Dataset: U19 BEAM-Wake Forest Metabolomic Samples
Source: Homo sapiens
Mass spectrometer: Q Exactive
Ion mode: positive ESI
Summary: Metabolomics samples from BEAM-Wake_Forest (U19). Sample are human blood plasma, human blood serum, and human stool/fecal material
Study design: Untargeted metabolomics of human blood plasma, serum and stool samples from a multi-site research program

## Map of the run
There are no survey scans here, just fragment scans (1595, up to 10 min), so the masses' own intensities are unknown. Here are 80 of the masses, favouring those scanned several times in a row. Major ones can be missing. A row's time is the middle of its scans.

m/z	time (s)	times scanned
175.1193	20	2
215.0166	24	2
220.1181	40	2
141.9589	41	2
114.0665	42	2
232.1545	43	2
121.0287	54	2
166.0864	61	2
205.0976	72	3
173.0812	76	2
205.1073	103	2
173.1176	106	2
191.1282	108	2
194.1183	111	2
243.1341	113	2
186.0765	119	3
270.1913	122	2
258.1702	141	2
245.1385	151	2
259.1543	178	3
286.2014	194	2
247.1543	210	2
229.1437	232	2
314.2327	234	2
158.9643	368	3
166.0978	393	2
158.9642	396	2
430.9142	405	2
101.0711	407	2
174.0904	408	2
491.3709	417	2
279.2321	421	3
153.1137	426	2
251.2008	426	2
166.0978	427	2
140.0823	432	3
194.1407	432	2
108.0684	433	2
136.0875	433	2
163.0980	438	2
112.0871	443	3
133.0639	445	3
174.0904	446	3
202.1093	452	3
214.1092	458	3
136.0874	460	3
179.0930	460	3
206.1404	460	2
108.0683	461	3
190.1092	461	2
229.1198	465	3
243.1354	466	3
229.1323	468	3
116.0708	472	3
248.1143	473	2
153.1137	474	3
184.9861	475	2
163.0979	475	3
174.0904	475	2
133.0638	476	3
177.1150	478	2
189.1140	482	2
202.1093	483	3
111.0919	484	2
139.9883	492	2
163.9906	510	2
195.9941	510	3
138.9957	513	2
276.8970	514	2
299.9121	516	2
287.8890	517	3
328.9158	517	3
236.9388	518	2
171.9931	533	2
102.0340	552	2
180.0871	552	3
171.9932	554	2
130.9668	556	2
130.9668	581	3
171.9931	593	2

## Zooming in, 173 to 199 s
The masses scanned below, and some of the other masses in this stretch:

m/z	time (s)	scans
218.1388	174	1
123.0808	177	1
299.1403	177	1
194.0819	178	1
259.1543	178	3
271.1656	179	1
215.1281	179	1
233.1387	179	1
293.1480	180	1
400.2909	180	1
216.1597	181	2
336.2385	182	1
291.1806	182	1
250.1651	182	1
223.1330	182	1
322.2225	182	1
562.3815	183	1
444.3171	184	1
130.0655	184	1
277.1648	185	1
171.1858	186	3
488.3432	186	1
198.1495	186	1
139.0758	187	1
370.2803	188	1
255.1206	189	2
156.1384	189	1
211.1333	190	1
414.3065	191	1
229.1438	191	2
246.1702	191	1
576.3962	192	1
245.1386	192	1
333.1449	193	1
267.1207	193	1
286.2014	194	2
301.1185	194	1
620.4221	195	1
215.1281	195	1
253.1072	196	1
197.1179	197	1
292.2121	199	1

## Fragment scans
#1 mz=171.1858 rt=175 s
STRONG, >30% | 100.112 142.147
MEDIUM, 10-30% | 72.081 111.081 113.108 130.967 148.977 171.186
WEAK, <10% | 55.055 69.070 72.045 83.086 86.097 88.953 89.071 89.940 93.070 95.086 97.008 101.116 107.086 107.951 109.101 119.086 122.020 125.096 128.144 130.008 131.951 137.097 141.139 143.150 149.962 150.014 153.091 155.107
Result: Ion C10H23N2+, likely [M+H]+ of C10H22N2; structure open.
Annotated peaks: 171.186 precursor; 128.144 C8H18N+ (loss of C2H5N); 113.108 C6H13N2+ (loss of C4H10); 100.112 C6H14N+ (loss of C4H9N); 93.070 C7H9+; 86.097 C5H12N+ (loss of C5H11N); 72.081 C4H10N+ (loss of C6H13N)
Structure candidates for C10H22N2 [M+H]+, most likely first: 17% N,N,N',N'-tetraethylethene-1,2-diamine, CCN(C=CN(CC)CC)CC; 83% something else

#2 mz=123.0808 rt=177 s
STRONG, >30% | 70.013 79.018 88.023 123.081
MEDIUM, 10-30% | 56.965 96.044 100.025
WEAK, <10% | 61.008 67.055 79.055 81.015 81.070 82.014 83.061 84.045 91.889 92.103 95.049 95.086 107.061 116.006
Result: Ion C8H11O+, likely [M+H]+ of C8H10O; structure open.

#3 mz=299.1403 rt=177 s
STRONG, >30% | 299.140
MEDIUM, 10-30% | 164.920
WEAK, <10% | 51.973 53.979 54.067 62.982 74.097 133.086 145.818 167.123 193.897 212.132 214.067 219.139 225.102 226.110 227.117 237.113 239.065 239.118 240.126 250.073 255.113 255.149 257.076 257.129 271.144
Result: Ion formula probably C17H19N2O3+. This scan alone may not settle the call.

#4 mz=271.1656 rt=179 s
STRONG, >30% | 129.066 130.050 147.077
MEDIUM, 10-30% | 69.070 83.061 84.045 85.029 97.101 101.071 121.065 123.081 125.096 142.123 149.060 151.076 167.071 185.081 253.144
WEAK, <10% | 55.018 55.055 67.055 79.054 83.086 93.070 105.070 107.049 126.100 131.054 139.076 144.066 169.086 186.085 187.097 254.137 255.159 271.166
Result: Tentatively the lipid FA 8:1 amide of glutamine (C13H22N2O4, [M+H]+).
Annotated peaks: 271.166 precursor; 187.097 C9H15O4+ (loss of C4H8N2); 185.081 C9H13O4+ (loss of C4H10N2); 169.086 C9H13O3+; 167.071 C9H11O3+; 151.076 C9H11O2+; 149.060 C9H9O2+; 147.077 C5H11N2O3+; 144.066 C6H10NO3+; 142.123 C8H16NO+; 139.076 C8H11O2+; 130.050 C5H8NO3+; 129.066 C5H9N2O2+; 125.096 C8H13O+; 123.081 C8H11O+; 121.065 C8H9O+; 107.049 C7H7O+; 101.071 C4H9N2O+; 97.101 C7H13+; 93.070 C7H9+; 85.029 C4H5O2+; 84.045 C4H6NO+; 83.061 C4H7N2+; 79.054 C6H7+; 69.070 C5H9+; 55.055 C4H7+

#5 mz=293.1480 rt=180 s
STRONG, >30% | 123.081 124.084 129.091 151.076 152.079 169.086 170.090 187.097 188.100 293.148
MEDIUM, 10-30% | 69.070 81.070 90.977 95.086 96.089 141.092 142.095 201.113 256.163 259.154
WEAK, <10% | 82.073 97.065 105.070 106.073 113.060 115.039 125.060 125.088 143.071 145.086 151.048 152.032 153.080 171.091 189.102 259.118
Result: Comes out with scan 4, and together they fit one molecule, C13H22N2O4, as [M+H]+ there and [M+Na]+ here. Tentatively the lipid FA 8:1 amide of glutamine (C13H22N2O4, [M+Na]+). This scan alone may not settle the call.
Annotated peaks: 293.148 precursor; 201.113 C10H17O4+ (loss of C3H5N2Na); 187.097 C9H15O4+; 169.086 C9H13O3+; 152.032 C5H7NNaO3+; 151.076 C9H11O2+; 151.048 C5H8N2NaO2+; 145.086 C7H13O3+; 143.071 C7H11O3+; 141.092 C8H13O2+; 129.091 C7H13O2+; 125.060 C7H9O2+; 123.081 C8H11O+; 115.039 C5H7O3+; 113.060 C6H9O2+; 105.070 C8H9+; 97.065 C6H9O+; 95.086 C7H11+; 81.070 C6H9+; 69.070 C5H9+

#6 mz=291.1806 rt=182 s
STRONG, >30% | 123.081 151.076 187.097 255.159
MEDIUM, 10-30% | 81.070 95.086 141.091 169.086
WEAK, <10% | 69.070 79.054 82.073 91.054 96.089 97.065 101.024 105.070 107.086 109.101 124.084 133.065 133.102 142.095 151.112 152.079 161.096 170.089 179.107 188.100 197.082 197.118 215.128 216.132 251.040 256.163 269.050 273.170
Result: Ion C14H27O6+, likely [M+H]+ of C14H26O6; structure open.
Annotated peaks: 255.159 C14H23O4+ (loss of 2 H2O); 215.128 C11H19O4+ (loss of C3H8O2); 187.097 C9H15O4+; 151.112 C10H15O+; 151.076 C9H11O2+; 141.091 C8H13O2+; 133.102 C10H13+; 123.081 C8H11O+; 105.070 C8H9+; 95.086 C7H11+; 81.070 C6H9+; 79.054 C6H7+

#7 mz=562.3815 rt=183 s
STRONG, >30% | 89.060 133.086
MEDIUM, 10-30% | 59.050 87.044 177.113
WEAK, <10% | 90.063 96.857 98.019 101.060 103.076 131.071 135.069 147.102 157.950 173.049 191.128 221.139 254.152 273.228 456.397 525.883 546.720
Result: Ion C25H56NO12+, likely [M+NH4]+ of C25H52O12; structure open. Class: Organooxygen compounds.
Annotated peaks: 177.113 C8H17O4+; 147.102 C7H15O3+; 133.086 C6H13O3+; 131.071 C6H11O3+; 103.076 C5H11O2+; 101.060 C5H9O2+; 89.060 C4H9O2+; 87.044 C4H7O2+; 59.050 C3H7O+
Structure candidates for C25H52O12 [M+NH4]+, most likely first: 6% CC(C)OCCOCCOCCOCCOCCOCCOCCOCCOCCOCCOCCO; 5% CCOCCOCCOCCOCCOCCOCCOCCOCCOCCOCCOCCOC; 4% CC(COCCOCCOCCOCCOCCO)OCC(C)OCC(C)OCCOCCOCCO (in silico); 85% something else

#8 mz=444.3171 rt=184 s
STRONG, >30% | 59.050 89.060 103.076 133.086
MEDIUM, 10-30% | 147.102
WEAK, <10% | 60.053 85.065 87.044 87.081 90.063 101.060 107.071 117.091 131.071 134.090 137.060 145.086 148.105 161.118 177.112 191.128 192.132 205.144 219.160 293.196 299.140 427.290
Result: Ion C20H46NO9+, likely [M+NH4]+ of C20H42O9; structure open. Class: Organooxygen compounds.
Annotated peaks: 205.144 C10H21O4+; 191.128 C9H19O4+; 177.112 C8H17O4+; 161.118 C8H17O3+; 147.102 C7H15O3+; 137.060 C8H9O2+; 133.086 C6H13O3+; 103.076 C5H11O2+; 101.060 C5H9O2+; 89.060 C4H9O2+; 87.044 C4H7O2+; 59.050 C3H7O+

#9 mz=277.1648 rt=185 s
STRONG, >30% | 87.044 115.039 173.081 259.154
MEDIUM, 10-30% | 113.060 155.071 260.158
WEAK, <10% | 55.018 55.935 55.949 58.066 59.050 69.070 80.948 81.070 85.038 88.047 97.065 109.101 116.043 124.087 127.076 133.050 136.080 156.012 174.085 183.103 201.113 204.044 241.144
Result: Ion C13H25O6+, likely [M+H]+ of C13H24O6; structure open. Class: Fatty Acyls.
Annotated peaks: 259.154 C13H23O5+ (loss of H2O); 173.081 C8H13O4+; 133.050 C5H9O4+; 115.039 C5H7O3+; 113.060 C6H9O2+; 87.044 C4H7O2+; 69.070 C5H9+; 59.050 C3H7O+

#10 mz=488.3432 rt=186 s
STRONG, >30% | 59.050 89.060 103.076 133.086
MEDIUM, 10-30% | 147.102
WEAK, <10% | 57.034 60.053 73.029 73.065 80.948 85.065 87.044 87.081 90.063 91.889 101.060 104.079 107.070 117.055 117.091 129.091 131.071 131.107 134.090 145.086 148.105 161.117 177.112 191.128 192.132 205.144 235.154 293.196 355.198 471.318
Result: Ion C22H50NO10+, likely [M+NH4]+ of C22H46O10; structure open. Class: Organooxygen compounds.
Annotated peaks: 191.128 C9H19O4+; 177.112 C8H17O4+; 147.102 C7H15O3+; 133.086 C6H13O3+; 103.076 C5H11O2+; 101.060 C5H9O2+; 89.060 C4H9O2+; 87.044 C4H7O2+; 59.050 C3H7O+
Structure candidates for C22H46O10 [M+NH4]+, most likely first: 28% CCCOCCOCCOCCOCCOCCOCCOCCOCCOCCOC; 11% COCCOCCOCCOCCOCCOCCOCCOCCOCCOC(C)C; 61% something else

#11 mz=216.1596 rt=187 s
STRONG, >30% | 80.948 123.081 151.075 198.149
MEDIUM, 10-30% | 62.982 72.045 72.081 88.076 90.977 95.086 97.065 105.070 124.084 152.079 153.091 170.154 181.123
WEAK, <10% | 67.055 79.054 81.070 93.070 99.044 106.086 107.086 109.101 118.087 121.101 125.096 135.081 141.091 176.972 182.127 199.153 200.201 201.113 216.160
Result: The ion is C11H22NO3+.
Annotated peaks: 216.160 precursor; 198.149 C11H20NO2+ (loss of H2O); 181.123 C11H17O2+ (loss of H2O + NH3); 170.154 C10H20NO+ (loss of CH2O2); 153.091 C9H13O2+; 141.091 C8H13O2+ (loss of C3H9NO); 135.081 C9H11O+; 125.096 C8H13O+ (loss of C3H9NO2); 123.081 C8H11O+; 121.101 C9H13+; 109.101 C8H13+; 107.086 C8H11+; 105.070 C8H9+; 99.044 C5H7O2+; 97.065 C6H9O+; 95.086 C7H11+; 93.070 C7H9+; 81.070 C6H9+; 79.054 C6H7+; 67.055 C5H7+

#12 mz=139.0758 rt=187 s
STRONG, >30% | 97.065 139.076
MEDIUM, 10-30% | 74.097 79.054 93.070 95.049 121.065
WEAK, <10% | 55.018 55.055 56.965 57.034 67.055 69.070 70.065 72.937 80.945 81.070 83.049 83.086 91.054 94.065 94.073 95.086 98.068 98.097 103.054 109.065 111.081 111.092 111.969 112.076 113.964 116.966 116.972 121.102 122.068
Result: Ion C8H11O2+, likely [M+H]+ of C8H10O2; structure open.
Annotated peaks: 139.076 precursor; 121.065 C8H9O+ (loss of H2O); 111.081 C7H11O+ (loss of CO); 103.054 C8H7+ (loss of 2 H2O); 97.065 C6H9O+ (loss of C2H2O); 95.049 C6H7O+ (loss of C2H4O); 93.070 C7H9+ (loss of CH2O2); 91.054 C7H7+ (loss of CH4O2); 83.086 C6H11+ (loss of C2O2); 79.054 C6H7+ (loss of C2H4O2); 67.055 C5H7+ (loss of C3H4O2); 55.055 C4H7+ (loss of C4H4O2)

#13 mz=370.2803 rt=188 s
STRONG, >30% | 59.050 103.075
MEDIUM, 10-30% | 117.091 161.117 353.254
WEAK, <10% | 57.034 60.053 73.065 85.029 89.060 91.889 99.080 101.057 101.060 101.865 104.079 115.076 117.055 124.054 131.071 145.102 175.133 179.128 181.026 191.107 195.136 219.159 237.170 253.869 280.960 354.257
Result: Ion C17H40NO7+, likely [M+NH4]+ of C17H36O7; structure open.
Annotated peaks: 353.254 C17H37O7+ (loss of NH3); 161.117 C8H17O3+; 117.091 C6H13O2+; 117.055 C5H9O3+; 103.075 C5H11O2+; 101.060 C5H9O2+; 59.050 C3H7O+; 57.034 C3H5O+
Structure candidates for C17H36O7 [M+NH4]+, most likely first: 10% CC(O)COC(C)COC(C)COC(C)COC(C)COCCO (in silico); 3% CC(CO)OCC(C)OCC(C)OCC(C)OCC(C)OCCO (in silico); 87% something else

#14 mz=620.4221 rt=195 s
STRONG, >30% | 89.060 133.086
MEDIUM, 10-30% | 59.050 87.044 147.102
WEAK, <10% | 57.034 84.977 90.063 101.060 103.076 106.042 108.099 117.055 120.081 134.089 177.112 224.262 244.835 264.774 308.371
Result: Ion C28H62NO13+, likely [M+NH4]+ of C28H58O13; structure open. Class: Organooxygen compounds.
Annotated peaks: 177.112 C8H17O4+; 147.102 C7H15O3+; 133.086 C6H13O3+; 103.076 C5H11O2+; 101.060 C5H9O2+; 89.060 C4H9O2+; 87.044 C4H7O2+; 59.050 C3H7O+

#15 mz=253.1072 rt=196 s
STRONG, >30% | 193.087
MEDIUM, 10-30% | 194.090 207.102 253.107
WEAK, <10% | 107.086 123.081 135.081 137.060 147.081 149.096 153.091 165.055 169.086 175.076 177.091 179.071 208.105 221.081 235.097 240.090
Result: Ion C13H17O5+, likely [M+H]+ of C13H16O5; structure open.
Annotated peaks: 253.107 precursor; 235.097 C13H15O4+ (loss of H2O); 207.102 C12H15O3+ (loss of CH2O2); 193.087 C11H13O3+ (loss of C2H4O2); 179.071 C10H11O3+ (loss of C3H6O2)

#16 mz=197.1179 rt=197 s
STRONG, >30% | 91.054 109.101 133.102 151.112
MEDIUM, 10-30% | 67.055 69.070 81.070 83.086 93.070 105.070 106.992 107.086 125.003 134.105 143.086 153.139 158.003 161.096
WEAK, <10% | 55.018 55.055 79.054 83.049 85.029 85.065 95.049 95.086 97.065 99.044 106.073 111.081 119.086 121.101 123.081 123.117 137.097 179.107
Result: The ion is C11H17O3+.
Annotated peaks: 179.107 C11H15O2+ (loss of H2O); 161.096 C11H13O+ (loss of 2 H2O); 151.112 C10H15O+ (loss of CH2O2); 143.086 C11H11+ (loss of 3 H2O); 137.097 C9H13O+ (loss of C2H4O2); 133.102 C10H13+ (loss of CH2O2 + H2O); 123.117 C9H15+ (loss of C2H2O3); 123.081 C8H11O+ (loss of C3H6O2); 121.101 C9H13+ (loss of C2H4O3); 119.086 C9H11+ (loss of C2H6O3); 111.081 C7H11O+ (loss of C4H6O2); 109.101 C8H13+ (loss of C3H4O3); 107.086 C8H11+ (loss of C3H6O3); 105.070 C8H9+ (loss of C3H8O3); 99.044 C5H7O2+ (loss of C6H10O); 97.065 C6H9O+; 95.086 C7H11+; 95.049 C6H7O+; 93.070 C7H9+; 91.054 C7H7+; 85.065 C5H9O+; 85.029 C4H5O2+; 83.086 C6H11+; 83.049 C5H7O+; 81.070 C6H9+; 79.054 C6H7+; 69.070 C5H9+; 67.055 C5H7+; 55.055 C4H7+; 55.018 C3H3O+

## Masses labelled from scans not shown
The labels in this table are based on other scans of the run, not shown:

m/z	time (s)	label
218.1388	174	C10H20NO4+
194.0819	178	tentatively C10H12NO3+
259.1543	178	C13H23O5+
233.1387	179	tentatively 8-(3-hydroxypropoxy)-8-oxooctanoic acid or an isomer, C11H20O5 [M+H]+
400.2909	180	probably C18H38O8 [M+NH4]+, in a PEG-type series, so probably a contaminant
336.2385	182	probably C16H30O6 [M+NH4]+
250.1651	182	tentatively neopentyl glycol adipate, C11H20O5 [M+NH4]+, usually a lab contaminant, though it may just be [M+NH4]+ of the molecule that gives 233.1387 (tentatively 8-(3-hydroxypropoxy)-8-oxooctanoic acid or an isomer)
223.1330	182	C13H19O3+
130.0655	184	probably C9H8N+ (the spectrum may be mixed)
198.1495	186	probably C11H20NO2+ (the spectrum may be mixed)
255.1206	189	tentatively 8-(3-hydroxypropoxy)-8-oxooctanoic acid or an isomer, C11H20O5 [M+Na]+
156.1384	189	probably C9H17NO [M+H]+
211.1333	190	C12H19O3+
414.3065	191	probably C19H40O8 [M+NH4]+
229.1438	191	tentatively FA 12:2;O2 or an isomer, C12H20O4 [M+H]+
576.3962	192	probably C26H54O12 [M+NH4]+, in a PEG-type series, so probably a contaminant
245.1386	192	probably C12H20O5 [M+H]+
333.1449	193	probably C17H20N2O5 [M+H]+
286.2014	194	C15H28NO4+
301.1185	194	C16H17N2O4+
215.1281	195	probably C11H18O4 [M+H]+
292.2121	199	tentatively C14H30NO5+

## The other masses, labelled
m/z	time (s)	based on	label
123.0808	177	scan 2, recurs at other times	probably C8H10O [M+H]+ (perhaps background, or a peak's tail)
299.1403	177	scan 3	tentatively C17H19N2O3+
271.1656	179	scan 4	tentatively FA 8:1 amide of glutamine, C13H22N2O4 [M+H]+
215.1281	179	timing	probably [M+H-H2O]+ of the molecule that gives 233.1387 (tentatively 8-(3-hydroxypropoxy)-8-oxooctanoic acid or an isomer)
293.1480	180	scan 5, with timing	probably [M+Na]+ of the molecule that gives 271.1656 (tentatively FA 8:1 amide of glutamine)
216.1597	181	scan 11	C11H22NO3+
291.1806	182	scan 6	probably C14H26O6 [M+H]+
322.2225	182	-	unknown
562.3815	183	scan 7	probably C25H52O12 [M+NH4]+
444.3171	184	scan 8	probably C20H42O9 [M+NH4]+, in a PEG-type series, so probably a contaminant
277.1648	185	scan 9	probably C13H24O6 [M+H]+
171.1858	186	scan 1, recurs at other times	probably C10H22N2 [M+H]+ (perhaps background, or a peak's tail)
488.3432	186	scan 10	probably C22H46O10 [M+NH4]+, in a PEG-type series, so probably a contaminant
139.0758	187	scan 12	probably C8H10O2 [M+H]+
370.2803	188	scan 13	probably C17H36O7 [M+NH4]+
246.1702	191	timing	probably [M+NH4]+ of the molecule that gives 229.1438 (tentatively FA 12:2;O2 or an isomer)
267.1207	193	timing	probably [M+Na]+ of the molecule that gives 245.1386 (C12H20O5)
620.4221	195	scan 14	probably C28H58O13 [M+NH4]+, in a PEG-type series, so probably a contaminant
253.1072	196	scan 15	probably C13H16O5 [M+H]+
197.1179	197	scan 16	C11H17O3+

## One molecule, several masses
- At 179 s, 2 masses probably come from one molecule, tentatively FA 8:1 amide of glutamine (C13H22N2O4): 271.1656 [M+H]+ and 293.1480 [M+Na]+.
- At 179 s, 2 masses probably come from one molecule, tentatively 8-(3-hydroxypropoxy)-8-oxooctanoic acid or an isomer (C11H20O5): 233.1387 [M+H]+ and 215.1281 [M+H-H2O]+.
- At 191 s, 2 masses probably come from one molecule, tentatively FA 12:2;O2 or an isomer (C12H20O4): 229.1438 [M+H]+ and 246.1702 [M+NH4]+.
- At 192 s, 2 masses probably come from one molecule, C12H20O5: 245.1386 [M+H]+ and 267.1207 [M+Na]+.